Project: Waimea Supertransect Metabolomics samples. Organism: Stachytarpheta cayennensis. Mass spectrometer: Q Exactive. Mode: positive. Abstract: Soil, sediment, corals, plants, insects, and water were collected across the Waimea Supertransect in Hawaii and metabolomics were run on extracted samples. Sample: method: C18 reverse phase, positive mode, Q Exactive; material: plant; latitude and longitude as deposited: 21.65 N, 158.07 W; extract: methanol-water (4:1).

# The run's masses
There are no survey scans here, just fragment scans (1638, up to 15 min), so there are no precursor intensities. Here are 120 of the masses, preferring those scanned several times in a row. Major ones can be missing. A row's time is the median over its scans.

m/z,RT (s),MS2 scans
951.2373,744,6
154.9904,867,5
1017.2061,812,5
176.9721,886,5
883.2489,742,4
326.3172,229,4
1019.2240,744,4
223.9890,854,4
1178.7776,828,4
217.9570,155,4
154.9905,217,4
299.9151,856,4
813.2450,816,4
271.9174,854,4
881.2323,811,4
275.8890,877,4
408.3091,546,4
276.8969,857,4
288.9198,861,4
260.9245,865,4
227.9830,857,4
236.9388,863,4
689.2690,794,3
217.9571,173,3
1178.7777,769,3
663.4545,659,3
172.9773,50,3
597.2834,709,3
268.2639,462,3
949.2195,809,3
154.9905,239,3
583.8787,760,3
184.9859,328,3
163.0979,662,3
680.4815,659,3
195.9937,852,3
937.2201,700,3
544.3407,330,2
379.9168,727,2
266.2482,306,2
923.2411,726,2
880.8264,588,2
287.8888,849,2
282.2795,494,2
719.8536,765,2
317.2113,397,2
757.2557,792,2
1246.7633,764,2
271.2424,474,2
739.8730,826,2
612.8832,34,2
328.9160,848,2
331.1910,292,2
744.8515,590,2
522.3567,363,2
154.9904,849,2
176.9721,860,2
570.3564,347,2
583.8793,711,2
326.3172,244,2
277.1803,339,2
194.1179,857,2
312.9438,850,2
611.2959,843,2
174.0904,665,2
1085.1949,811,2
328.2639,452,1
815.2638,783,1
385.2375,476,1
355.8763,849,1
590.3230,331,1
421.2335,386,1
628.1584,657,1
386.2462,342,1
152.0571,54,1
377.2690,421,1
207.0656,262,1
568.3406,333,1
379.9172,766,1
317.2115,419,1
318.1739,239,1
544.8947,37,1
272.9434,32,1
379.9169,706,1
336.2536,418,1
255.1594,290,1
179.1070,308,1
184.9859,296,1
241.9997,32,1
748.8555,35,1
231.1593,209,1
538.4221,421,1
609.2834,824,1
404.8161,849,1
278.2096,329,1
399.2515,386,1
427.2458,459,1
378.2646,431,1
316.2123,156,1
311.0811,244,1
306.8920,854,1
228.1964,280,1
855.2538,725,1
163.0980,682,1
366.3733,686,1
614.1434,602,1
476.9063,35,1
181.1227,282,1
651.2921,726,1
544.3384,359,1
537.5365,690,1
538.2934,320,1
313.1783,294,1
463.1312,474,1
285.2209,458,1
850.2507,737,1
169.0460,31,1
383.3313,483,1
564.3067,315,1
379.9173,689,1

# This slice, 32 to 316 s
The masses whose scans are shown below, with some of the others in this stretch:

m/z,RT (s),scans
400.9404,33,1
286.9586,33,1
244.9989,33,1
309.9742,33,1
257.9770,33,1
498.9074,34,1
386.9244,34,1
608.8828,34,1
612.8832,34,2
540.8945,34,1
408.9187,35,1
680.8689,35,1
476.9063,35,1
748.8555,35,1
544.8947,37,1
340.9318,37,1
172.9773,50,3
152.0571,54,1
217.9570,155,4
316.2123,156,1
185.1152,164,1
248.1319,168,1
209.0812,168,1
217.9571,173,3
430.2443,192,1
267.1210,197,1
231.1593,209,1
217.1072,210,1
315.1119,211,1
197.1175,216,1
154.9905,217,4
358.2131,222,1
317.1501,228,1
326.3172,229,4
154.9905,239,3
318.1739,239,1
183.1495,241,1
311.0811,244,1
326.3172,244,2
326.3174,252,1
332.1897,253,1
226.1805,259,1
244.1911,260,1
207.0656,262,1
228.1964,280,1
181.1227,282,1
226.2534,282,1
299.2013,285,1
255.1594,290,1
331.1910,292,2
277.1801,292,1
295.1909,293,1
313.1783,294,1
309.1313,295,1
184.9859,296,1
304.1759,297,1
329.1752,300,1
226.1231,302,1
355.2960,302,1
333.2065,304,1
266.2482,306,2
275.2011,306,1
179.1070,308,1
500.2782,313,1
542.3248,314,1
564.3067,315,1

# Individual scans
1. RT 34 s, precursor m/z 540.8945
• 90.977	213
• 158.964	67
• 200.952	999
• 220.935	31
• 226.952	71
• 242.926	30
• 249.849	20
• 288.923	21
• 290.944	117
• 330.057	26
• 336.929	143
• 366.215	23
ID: Likely inorganic or metal-containing ion.

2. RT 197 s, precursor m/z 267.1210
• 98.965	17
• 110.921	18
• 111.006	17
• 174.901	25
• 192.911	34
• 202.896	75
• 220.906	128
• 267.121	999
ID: Likely inorganic or metal-containing ion.

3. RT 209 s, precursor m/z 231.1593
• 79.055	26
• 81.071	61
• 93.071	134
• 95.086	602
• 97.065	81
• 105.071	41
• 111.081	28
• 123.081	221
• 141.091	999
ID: Ion C12H23O4+, likely [M+H]+ of C12H22O4; structure open.
Assigned peaks: 141.091: C8H13O2+ loss of C4H10O2 | 123.081: C8H11O+ | 105.071: C8H9+ | 97.065: C6H9O+ | 95.086: C7H11+ | 93.071: C7H9+ | 81.071: C6H9+

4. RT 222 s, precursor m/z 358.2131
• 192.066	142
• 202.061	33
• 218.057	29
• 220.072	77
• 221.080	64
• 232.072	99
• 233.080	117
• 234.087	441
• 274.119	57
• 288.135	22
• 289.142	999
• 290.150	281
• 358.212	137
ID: Candidate ion formulas, none certain: C20H28N3O3+, score 0.89. Top candidate: [M+H]+ of C20H27N3O3. Under C20H28N3O3+: assigned product ions: 290.150 C15H20N3O3+, 274.119 C14H16N3O3+, 234.087 C11H12N3O3+, 232.072 C11H10N3O3+, 220.072 C10H10N3O3+, 192.066 C10H10NO3+. Losses from the precursor: C5H8 to 290.150.

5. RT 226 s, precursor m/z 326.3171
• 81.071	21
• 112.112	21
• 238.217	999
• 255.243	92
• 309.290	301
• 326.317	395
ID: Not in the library, but it fragments like FA 11:1 amide of spermidine offset by +14.0157 = +CH2. Ion C19H40N3O+, neutral C19H39N3O. Probably one more CH2 (methylated form or homolog); the site is not known. Treat the relationship as a lead only.
Assigned peaks: 326.317: C19H40N3O+ precursor | 309.290: C19H37N2O+ loss of NH3 | 255.243: C15H31N2O+ loss of C4H9N | 238.217: C15H28NO+ loss of C4H12N2 | 112.112: C7H14N+ | 81.071: C6H9+

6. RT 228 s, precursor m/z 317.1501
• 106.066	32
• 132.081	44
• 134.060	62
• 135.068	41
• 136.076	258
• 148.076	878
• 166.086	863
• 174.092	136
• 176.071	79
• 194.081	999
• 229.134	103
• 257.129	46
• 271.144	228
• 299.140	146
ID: Ion C17H21N2O4+, likely [M+H]+ of C17H20N2O4; structure open.
Candidates for C17H20N2O4 [M+H]+, with the chance of each: Cc1c(C=O)[nH]c(Cc2[nH]c(C=O)c(C)c2CCC(=O)O)c1C (in silico) (0.13) | Cc1c(C=O)[nH]c(Cc2[nH]c(C=O)c(CCC(=O)O)c2C)c1C (in silico) (0.03) | none of these (0.84)
Assigned peaks: 299.140: C17H19N2O3+ loss of H2O | 257.129: C15H17N2O2+ loss of C2H4O2 | 229.134: C14H17N2O+ loss of C3H4O3 | 194.081: C10H12NO3+ | 176.071: C10H10NO2+ | 174.092: C11H12NO+ | 166.086: C9H12NO2+ | 148.076: C9H10NO+ | 136.076: C8H10NO+ | 134.060: C8H8NO+ | 132.081: C9H10N+

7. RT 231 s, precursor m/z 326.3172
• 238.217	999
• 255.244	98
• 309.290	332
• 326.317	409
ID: Ion C19H40N3O+, likely [M+H]+ of C19H39N3O; structure open.
Assigned peaks: 326.317: C19H40N3O+ precursor | 309.290: C19H37N2O+ loss of NH3 | 255.244: C15H31N2O+ loss of C4H9N | 238.217: C15H28NO+ loss of C4H12N2

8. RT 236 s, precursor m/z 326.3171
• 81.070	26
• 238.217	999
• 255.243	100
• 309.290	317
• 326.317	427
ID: Ion C19H40N3O+, likely [M+H]+ of C19H39N3O; structure open. Class: Carboximidic acids and derivatives.
Assigned peaks: 326.317: C19H40N3O+ precursor | 238.217: C15H28NO+ loss of C4H12N2

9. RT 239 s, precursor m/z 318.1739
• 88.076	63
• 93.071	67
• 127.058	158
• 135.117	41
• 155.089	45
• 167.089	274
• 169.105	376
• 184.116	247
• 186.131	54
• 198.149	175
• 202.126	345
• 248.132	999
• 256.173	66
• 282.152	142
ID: Ion C15H28NO4S+, likely [M+H]+ of C15H27NO4S; structure open. Class: Carboxylic acids and derivatives.
Assigned peaks: 282.152: C15H24NO2S+ loss of 2 H2O | 248.132: C11H22NO3S+ loss of C4H6O | 202.126: C10H20NOS+ | 198.149: C11H20NO2+ | 186.131: C10H20NS+ | 184.116: C10H18NS+ | 169.105: C10H17S+ | 167.089: C10H15S+ | 155.089: C9H15S+ | 135.117: C10H15+ | 127.058: C7H11S+ | 93.071: C7H9+ | 88.076: C4H10NO+

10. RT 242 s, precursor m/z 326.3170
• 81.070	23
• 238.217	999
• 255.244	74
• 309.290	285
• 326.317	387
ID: Ion C19H40N3O+, likely [M+H]+ of C19H39N3O; structure open.
Assigned peaks: 326.317: C19H40N3O+ precursor | 309.290: C19H37N2O+ loss of NH3 | 255.244: C15H31N2O+ loss of C4H9N | 238.217: C15H28NO+ loss of C4H12N2

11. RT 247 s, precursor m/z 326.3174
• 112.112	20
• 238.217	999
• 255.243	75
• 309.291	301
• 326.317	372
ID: Ion C19H40N3O+, likely [M+H]+ of C19H39N3O; structure open.
Assigned peaks: 326.317: C19H40N3O+ precursor | 309.291: C19H37N2O+ loss of NH3 | 255.243: C15H31N2O+ loss of C4H9N | 238.217: C15H28NO+ loss of C4H12N2

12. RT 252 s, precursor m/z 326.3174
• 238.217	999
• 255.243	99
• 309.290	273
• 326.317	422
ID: Ion C19H40N3O+, likely [M+H]+ of C19H39N3O; structure open.
Assigned peaks: 326.317: C19H40N3O+ precursor | 309.290: C19H37N2O+ loss of NH3 | 255.243: C15H31N2O+ loss of C4H9N | 238.217: C15H28NO+ loss of C4H12N2

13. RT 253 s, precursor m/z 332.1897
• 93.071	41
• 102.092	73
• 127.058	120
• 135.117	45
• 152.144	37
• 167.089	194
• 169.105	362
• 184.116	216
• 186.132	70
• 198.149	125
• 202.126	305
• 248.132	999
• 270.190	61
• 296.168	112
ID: Ion C16H30NO4S+, likely [M+H]+ of C16H29NO4S; structure open.
Assigned peaks: 296.168: C16H26NO2S+ loss of 2 H2O | 270.190: C15H28NOS+ loss of CH2O3 | 248.132: C11H22NO3S+ loss of C5H8O | 202.126: C10H20NOS+ | 198.149: C11H20NO2+ | 186.132: C10H20NS+ | 184.116: C10H18NS+ | 169.105: C10H17S+ | 167.089: C10H15S+ | 135.117: C10H15+ | 127.058: C7H11S+ | 102.092: C5H12NO+ | 93.071: C7H9+

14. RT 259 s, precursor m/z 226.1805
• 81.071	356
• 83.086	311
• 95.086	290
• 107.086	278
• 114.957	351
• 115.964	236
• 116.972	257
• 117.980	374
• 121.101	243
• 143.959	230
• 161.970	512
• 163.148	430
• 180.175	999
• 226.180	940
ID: The ion is C13H24NO2+.
Candidates, with the chance of each: 13-amino-13-oxotridecanoic acid, NC(=O)CCCCCCCCCCCC(=O)O as [M+H-H2O]+ (in silico) (0.09) | azacyclotetradecane-2,14-dione, O=C1CCCCCCCCCCCC(=O)N1 as [M+H]+ (0.05) | none of these (0.86)
Assigned peaks: 226.180: C13H24NO2+ precursor | 180.175: C12H22N+ loss of CH2O2 | 163.148: C12H19+ loss of CH5NO2 | 121.101: C9H13+ | 107.086: C8H11+ | 95.086: C7H11+ | 83.086: C6H11+ | 81.071: C6H9+

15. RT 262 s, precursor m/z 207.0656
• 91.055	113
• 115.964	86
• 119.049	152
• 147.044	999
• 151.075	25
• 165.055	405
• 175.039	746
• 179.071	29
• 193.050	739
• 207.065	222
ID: The ion is C11H11O4+.
Assigned peaks: 207.065: C11H11O4+ precursor | 193.050: C10H9O4+ loss of CH2 | 175.039: C10H7O3+ loss of CH4O | 165.055: C9H9O3+ loss of C2H2O | 147.044: C9H7O2+ loss of C2H4O2 | 119.049: C8H7O+ loss of C3H4O3 | 91.055: C7H7+

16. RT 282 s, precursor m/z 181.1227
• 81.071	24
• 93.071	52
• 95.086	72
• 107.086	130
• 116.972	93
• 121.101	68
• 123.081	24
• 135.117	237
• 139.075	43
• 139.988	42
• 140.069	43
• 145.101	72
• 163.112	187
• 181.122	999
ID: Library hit: Dihydroactinidiolide; C11H16O2; [M+H]+; O=C1C=C2C(C)(C)CCCC2(C)O1. Regioisomers cannot be ruled out by MS2.
Assigned peaks: 181.122: C11H17O2+ precursor | 163.112: C11H15O+ loss of H2O | 145.101: C11H13+ loss of 2 H2O | 139.075: C8H11O2+ loss of C3H6 | 135.117: C10H15+ loss of CH2O2 | 123.081: C8H11O+ loss of C3H6O | 121.101: C9H13+ loss of C2H4O2 | 107.086: C8H11+ loss of C3H6O2 | 95.086: C7H11+ loss of C4H6O2 | 93.071: C7H9+ loss of C4H8O2 | 81.071: C6H9+

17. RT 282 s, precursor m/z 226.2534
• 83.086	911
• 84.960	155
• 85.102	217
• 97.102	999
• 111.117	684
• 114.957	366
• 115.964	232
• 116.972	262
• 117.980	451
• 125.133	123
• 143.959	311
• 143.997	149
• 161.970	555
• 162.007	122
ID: Candidate ion formulas, none certain: C15H32N+, score 0.48.

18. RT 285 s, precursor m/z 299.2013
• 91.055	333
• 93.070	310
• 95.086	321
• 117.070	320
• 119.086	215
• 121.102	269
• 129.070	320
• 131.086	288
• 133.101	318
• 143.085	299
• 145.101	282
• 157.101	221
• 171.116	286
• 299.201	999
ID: The ion is C20H27O2+.
Assigned peaks: 299.201: C20H27O2+ precursor | 157.101: C12H13+ | 145.101: C11H13+ | 143.085: C11H11+ | 133.101: C10H13+ | 131.086: C10H11+ | 129.070: C10H9+ | 121.102: C9H13+ | 119.086: C9H11+ | 117.070: C9H9+ | 95.086: C7H11+ | 93.070: C7H9+ | 91.055: C7H7+

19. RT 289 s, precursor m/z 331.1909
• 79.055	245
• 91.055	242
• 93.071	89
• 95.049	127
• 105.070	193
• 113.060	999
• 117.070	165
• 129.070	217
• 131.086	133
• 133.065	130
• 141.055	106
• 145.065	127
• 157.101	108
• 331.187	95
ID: The ion is C20H27O4+.
Assigned peaks: 157.101: C12H13+ | 145.065: C10H9O+ | 141.055: C7H9O3+ | 133.065: C9H9O+ | 131.086: C10H11+ | 129.070: C10H9+ | 117.070: C9H9+ | 113.060: C6H9O2+ | 105.070: C8H9+ | 95.049: C6H7O+ | 93.071: C7H9+ | 91.055: C7H7+ | 79.055: C6H7+

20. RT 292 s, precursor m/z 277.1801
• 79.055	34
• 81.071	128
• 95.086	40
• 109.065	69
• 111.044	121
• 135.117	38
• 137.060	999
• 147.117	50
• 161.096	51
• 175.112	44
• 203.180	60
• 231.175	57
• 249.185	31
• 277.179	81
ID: The ion is C17H25O3+.
Assigned peaks: 277.179: C17H25O3+ precursor | 231.175: C16H23O+ loss of CH2O2 | 203.180: C15H23+ loss of C2H2O3 | 175.112: C12H15O+ | 161.096: C11H13O+ | 147.117: C11H15+ | 137.060: C8H9O2+ | 111.044: C6H7O2+ | 109.065: C7H9O+ | 81.071: C6H9+

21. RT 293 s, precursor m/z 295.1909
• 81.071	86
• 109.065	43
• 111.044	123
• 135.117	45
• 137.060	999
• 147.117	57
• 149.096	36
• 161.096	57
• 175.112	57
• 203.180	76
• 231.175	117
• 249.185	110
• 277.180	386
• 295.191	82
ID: Ion C17H27O4+, likely [M+H]+ of C17H26O4; structure open.
Assigned peaks: 295.191: C17H27O4+ precursor | 277.180: C17H25O3+ loss of H2O | 249.185: C16H25O2+ loss of CH2O2 | 231.175: C16H23O+ loss of CH2O2 + H2O | 203.180: C15H23+ loss of C2H4O4 | 175.112: C12H15O+ | 161.096: C11H13O+ | 147.117: C11H15+ | 137.060: C8H9O2+ | 135.117: C10H15+ | 111.044: C6H7O2+ | 109.065: C7H9O+ | 81.071: C6H9+

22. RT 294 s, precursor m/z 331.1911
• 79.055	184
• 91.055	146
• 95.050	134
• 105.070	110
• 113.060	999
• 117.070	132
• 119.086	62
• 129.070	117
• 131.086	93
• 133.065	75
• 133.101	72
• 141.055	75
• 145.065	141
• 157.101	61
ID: The ion is C20H27O4+.
Assigned peaks: 157.101: C12H13+ | 145.065: C10H9O+ | 141.055: C7H9O3+ | 133.101: C10H13+ | 133.065: C9H9O+ | 131.086: C10H11+ | 129.070: C10H9+ | 119.086: C9H11+ | 117.070: C9H9+ | 113.060: C6H9O2+ | 105.070: C8H9+ | 95.050: C6H7O+ | 91.055: C7H7+ | 79.055: C6H7+

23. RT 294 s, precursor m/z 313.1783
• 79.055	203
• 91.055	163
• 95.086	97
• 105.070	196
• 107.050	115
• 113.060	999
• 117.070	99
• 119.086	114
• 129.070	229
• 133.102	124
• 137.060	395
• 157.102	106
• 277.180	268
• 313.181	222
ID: The ion is C20H25O3+.
Assigned peaks: 313.181: C20H25O3+ precursor | 157.102: C12H13+ | 137.060: C8H9O2+ | 133.102: C10H13+ | 129.070: C10H9+ | 119.086: C9H11+ | 117.070: C9H9+ | 113.060: C6H9O2+ | 107.050: C7H7O+ | 105.070: C8H9+ | 95.086: C7H11+ | 91.055: C7H7+ | 79.055: C6H7+

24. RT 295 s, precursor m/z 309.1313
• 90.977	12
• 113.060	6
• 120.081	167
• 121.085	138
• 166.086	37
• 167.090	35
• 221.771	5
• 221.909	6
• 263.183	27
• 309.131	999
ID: Unknown.

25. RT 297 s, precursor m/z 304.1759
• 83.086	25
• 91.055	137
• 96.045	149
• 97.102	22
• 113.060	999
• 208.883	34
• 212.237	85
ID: Likely C=C(C)C(=O)OCCOCCOCCOC(=O)C(=C)C (C14H22O6, [M+NH4]+). Class: Carboxylic acids and derivatives.
Candidates for C14H22O6 [M+NH4]+, with the chance of each: C=C(C)C(=O)OCCOCCOCCOC(=O)C(=C)C (0.73) | none of these (0.27)
Assigned peaks: 113.060: C6H9O2+ (piece *CCOC(=O)C(=C)C) | 91.055: C7H7+

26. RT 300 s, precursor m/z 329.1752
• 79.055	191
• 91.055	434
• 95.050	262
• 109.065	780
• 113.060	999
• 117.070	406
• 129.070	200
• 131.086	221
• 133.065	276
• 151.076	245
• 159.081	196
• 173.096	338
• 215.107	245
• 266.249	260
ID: Ion C20H25O4+, likely [M+H]+ of C20H24O4; structure open.
Candidates for C20H24O4 [M+H]+, with the chance of each: Crocetin, CC(C=CC=C(C)C(=O)O)=CC=CC=C(C)C=CC=C(C)C(=O)O (0.14) | none of these (0.86)
Assigned peaks: 215.107: C14H15O2+ | 173.096: C12H13O+ | 159.081: C11H11O+ | 151.076: C9H11O2+ | 133.065: C9H9O+ | 131.086: C10H11+ | 129.070: C10H9+ | 117.070: C9H9+ | 113.060: C6H9O2+ | 109.065: C7H9O+ | 95.050: C6H7O+ | 91.055: C7H7+ | 79.055: C6H7+

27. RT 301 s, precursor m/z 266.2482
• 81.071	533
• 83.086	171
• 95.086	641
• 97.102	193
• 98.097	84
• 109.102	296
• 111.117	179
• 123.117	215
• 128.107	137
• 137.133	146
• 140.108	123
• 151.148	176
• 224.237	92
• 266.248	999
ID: The ion is C17H32NO+.
Assigned peaks: 266.248: C17H32NO+ precursor | 224.237: C15H30N+ loss of C2H2O | 151.148: C11H19+ | 140.108: C8H14NO+ | 137.133: C10H17+ | 128.107: C7H14NO+ | 123.117: C9H15+ | 111.117: C8H15+ | 109.102: C8H13+ | 98.097: C6H12N+ | 97.102: C7H13+ | 95.086: C7H11+ | 83.086: C6H11+ | 81.071: C6H9+

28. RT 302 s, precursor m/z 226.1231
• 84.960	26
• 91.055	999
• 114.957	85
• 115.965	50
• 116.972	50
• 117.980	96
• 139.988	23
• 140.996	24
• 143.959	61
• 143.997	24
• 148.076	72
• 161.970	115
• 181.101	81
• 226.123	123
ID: The ion is C15H16NO+.
Assigned peaks: 226.123: C15H16NO+ precursor | 181.101: C14H13+ loss of CH3NO | 148.076: C9H10NO+ loss of C6H6 | 91.055: C7H7+

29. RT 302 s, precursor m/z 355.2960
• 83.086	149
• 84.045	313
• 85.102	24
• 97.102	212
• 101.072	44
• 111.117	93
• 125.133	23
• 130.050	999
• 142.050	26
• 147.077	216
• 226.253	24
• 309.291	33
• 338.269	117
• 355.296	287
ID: Ion C20H39N2O3+, likely [M+H]+ of C20H38N2O3; structure open.
Candidates for C20H38N2O3 [M+H]+, with the chance of each: CCCCCCCCCCCCC=CCNC(CCC(N)=O)C(=O)O (in silico) (0.19) | none of these (0.81)
Assigned peaks: 355.296: C20H39N2O3+ precursor | 338.269: C20H36NO3+ loss of NH3 | 147.077: C5H11N2O3+ | 130.050: C5H8NO3+ | 111.117: C8H15+ | 101.072: C4H9N2O+ | 97.102: C7H13+ | 84.045: C4H6NO+ | 83.086: C6H11+

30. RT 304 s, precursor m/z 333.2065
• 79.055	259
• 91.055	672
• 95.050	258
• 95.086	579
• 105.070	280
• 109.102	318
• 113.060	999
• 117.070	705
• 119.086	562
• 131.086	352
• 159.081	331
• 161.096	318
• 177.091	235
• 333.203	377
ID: The ion is C20H29O4+.
Assigned peaks: 177.091: C11H13O2+ | 161.096: C11H13O+ | 159.081: C11H11O+ | 131.086: C10H11+ | 119.086: C9H11+ | 117.070: C9H9+ | 113.060: C6H9O2+ | 109.102: C8H13+ | 105.070: C8H9+ | 95.086: C7H11+ | 95.050: C6H7O+ | 91.055: C7H7+ | 79.055: C6H7+

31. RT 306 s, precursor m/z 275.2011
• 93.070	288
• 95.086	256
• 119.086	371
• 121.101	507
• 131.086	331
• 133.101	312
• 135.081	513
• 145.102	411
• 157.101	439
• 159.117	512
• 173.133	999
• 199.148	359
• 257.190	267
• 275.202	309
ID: The ion is C18H27O2+.
Assigned peaks: 275.202: C18H27O2+ precursor | 257.190: C18H25O+ loss of H2O | 199.148: C15H19+ loss of C3H8O2 | 173.133: C13H17+ | 159.117: C12H15+ | 157.101: C12H13+ | 145.102: C11H13+ | 135.081: C9H11O+ | 133.101: C10H13+ | 131.086: C10H11+ | 121.101: C9H13+ | 119.086: C9H11+ | 95.086: C7H11+ | 93.070: C7H9+

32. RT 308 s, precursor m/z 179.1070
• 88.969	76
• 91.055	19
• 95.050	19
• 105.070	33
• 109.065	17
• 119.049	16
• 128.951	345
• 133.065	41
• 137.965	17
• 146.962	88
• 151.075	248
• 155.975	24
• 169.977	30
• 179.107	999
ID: Ion C11H15O2+, likely [M+H]+ of C11H14O2; structure open.

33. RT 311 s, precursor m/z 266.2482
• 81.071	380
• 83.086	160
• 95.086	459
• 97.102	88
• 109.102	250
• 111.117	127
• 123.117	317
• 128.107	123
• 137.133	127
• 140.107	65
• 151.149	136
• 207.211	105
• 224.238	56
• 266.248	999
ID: The ion is C17H32NO+.
Assigned peaks: 266.248: C17H32NO+ precursor | 224.238: C15H30N+ loss of C2H2O | 207.211: C15H27+ loss of C2H5NO | 151.149: C11H19+ | 140.107: C8H14NO+ | 137.133: C10H17+ | 128.107: C7H14NO+ | 123.117: C9H15+ | 111.117: C8H15+ | 109.102: C8H13+ | 97.102: C7H13+ | 95.086: C7H11+ | 83.086: C6H11+ | 81.071: C6H9+

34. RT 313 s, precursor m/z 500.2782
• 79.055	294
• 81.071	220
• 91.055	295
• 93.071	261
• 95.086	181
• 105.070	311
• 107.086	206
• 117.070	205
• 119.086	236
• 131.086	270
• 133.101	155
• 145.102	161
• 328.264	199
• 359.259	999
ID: [M+H]+ of LPE 20:5, C25H42NO7P (rule-based lipid annotation). The chain is known only by its carbons and double bonds.
Assigned peaks: 359.259: C23H35O3+ | 328.264: C22H34NO+ | 145.102: C11H13+ | 133.101: C10H13+ | 131.086: C10H11+ | 119.086: C9H11+ | 117.070: C9H9+ | 107.086: C8H11+ | 105.070: C8H9+ | 95.086: C7H11+ | 93.071: C7H9+ | 91.055: C7H7+ | 81.071: C6H9+ | 79.055: C6H7+

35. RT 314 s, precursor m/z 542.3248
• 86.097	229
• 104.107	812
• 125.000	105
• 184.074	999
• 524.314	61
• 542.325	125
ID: Lipid: LPC 20:5 (C28H48NO7P, [M+H]+).
Assigned peaks: 542.325: C28H49NO7P+ precursor | 524.314: C28H47NO6P+ loss of H2O | 184.074: C5H15NO4P+ | 125.000: C2H6O4P+ | 104.107: C5H14NO+ | 86.097: C5H12N+

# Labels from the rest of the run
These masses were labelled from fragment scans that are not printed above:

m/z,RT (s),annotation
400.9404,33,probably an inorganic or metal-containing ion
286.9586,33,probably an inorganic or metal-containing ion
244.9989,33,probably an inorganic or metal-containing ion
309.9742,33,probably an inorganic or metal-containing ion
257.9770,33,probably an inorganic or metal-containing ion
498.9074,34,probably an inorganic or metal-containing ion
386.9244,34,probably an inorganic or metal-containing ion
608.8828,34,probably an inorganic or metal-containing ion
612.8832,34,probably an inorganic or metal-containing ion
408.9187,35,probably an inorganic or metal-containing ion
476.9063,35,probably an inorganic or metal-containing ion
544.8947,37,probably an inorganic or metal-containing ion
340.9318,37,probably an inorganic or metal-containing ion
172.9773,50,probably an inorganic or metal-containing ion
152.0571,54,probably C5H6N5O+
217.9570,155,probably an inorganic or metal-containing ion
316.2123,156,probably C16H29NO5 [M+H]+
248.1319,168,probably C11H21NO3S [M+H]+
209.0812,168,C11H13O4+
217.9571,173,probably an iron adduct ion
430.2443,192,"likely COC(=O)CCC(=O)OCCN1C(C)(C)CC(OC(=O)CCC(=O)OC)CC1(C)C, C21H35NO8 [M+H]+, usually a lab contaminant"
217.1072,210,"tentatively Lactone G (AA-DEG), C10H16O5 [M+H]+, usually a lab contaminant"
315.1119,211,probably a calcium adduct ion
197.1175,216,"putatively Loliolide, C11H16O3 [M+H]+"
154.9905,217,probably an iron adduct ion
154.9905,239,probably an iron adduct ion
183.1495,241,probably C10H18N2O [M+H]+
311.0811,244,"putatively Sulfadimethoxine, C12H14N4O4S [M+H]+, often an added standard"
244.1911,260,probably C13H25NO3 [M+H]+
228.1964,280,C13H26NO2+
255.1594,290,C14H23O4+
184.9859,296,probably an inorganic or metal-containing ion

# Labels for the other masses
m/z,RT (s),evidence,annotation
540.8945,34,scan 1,probably an inorganic or metal-containing ion
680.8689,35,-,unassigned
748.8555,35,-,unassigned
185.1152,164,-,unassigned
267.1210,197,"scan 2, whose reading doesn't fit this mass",unassigned
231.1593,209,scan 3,probably C12H22O4 [M+H]+
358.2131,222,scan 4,unassigned
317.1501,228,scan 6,probably C17H20N2O4 [M+H]+
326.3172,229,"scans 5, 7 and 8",probably C19H39N3O [M+H]+
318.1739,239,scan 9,probably C15H27NO4S [M+H]+
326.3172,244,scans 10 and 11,probably C19H39N3O [M+H]+
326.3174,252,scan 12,probably C19H39N3O [M+H]+
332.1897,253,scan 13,probably C16H29NO4S [M+H]+
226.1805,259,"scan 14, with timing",probably [M+H-H2O]+ of the molecule that gives 244.1911 (C13H25NO3)
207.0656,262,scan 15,C11H11O4+
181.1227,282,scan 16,"putatively Dihydroactinidiolide, C11H16O2 [M+H]+"
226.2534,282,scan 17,unassigned
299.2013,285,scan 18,C20H27O2+
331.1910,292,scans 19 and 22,C20H27O4+
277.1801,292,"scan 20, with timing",probably [M+H-H2O]+ of the molecule that gives 295.1909 (C17H26O4)
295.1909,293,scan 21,probably C17H26O4 [M+H]+
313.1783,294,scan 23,C20H25O3+
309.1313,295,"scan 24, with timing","probably [M+Na]+ of the molecule that gives 304.1759 (likely C=C(C)C(=O)OCCOCCOCCOC(=O)C(=C)C), usually a lab contaminant"
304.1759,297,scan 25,"likely C=C(C)C(=O)OCCOCCOCCOC(=O)C(=C)C, C14H22O6 [M+NH4]+, usually a lab contaminant"
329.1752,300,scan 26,probably C20H24O4 [M+H]+
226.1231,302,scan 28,C15H16NO+
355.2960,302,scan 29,probably C20H38N2O3 [M+H]+
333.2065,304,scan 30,C20H29O4+
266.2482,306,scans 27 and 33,C17H32NO+
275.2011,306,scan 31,C18H27O2+
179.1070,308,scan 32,probably C11H14O2 [M+H]+
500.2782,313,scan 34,"LPE 20:5, C25H42NO7P [M+H]+"
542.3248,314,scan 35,"LPC 20:5, C28H48NO7P [M+H]+"
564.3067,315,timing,probably [M+Na]+ of the molecule that gives 542.3248 (LPC 20:5)

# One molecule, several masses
- At 260 s, 2 masses probably come from one molecule, C13H25NO3: 244.1911 [M+H]+ and 226.1805 [M+H-H2O]+.
- At 293 s, 2 masses probably come from one molecule, C17H26O4: 295.1909 [M+H]+ and 277.1801 [M+H-H2O]+.
- At 297 s, 2 masses probably come from one molecule, likely C=C(C)C(=O)OCCOCCOCCOC(=O)C(=C)C (C14H22O6), usually a lab contaminant: 304.1759 [M+NH4]+ and 309.1313 [M+Na]+.
- At 314 s, 2 masses probably come from one molecule, LPC 20:5 (C28H48NO7P): 542.3248 [M+H]+ and 564.3067 [M+Na]+.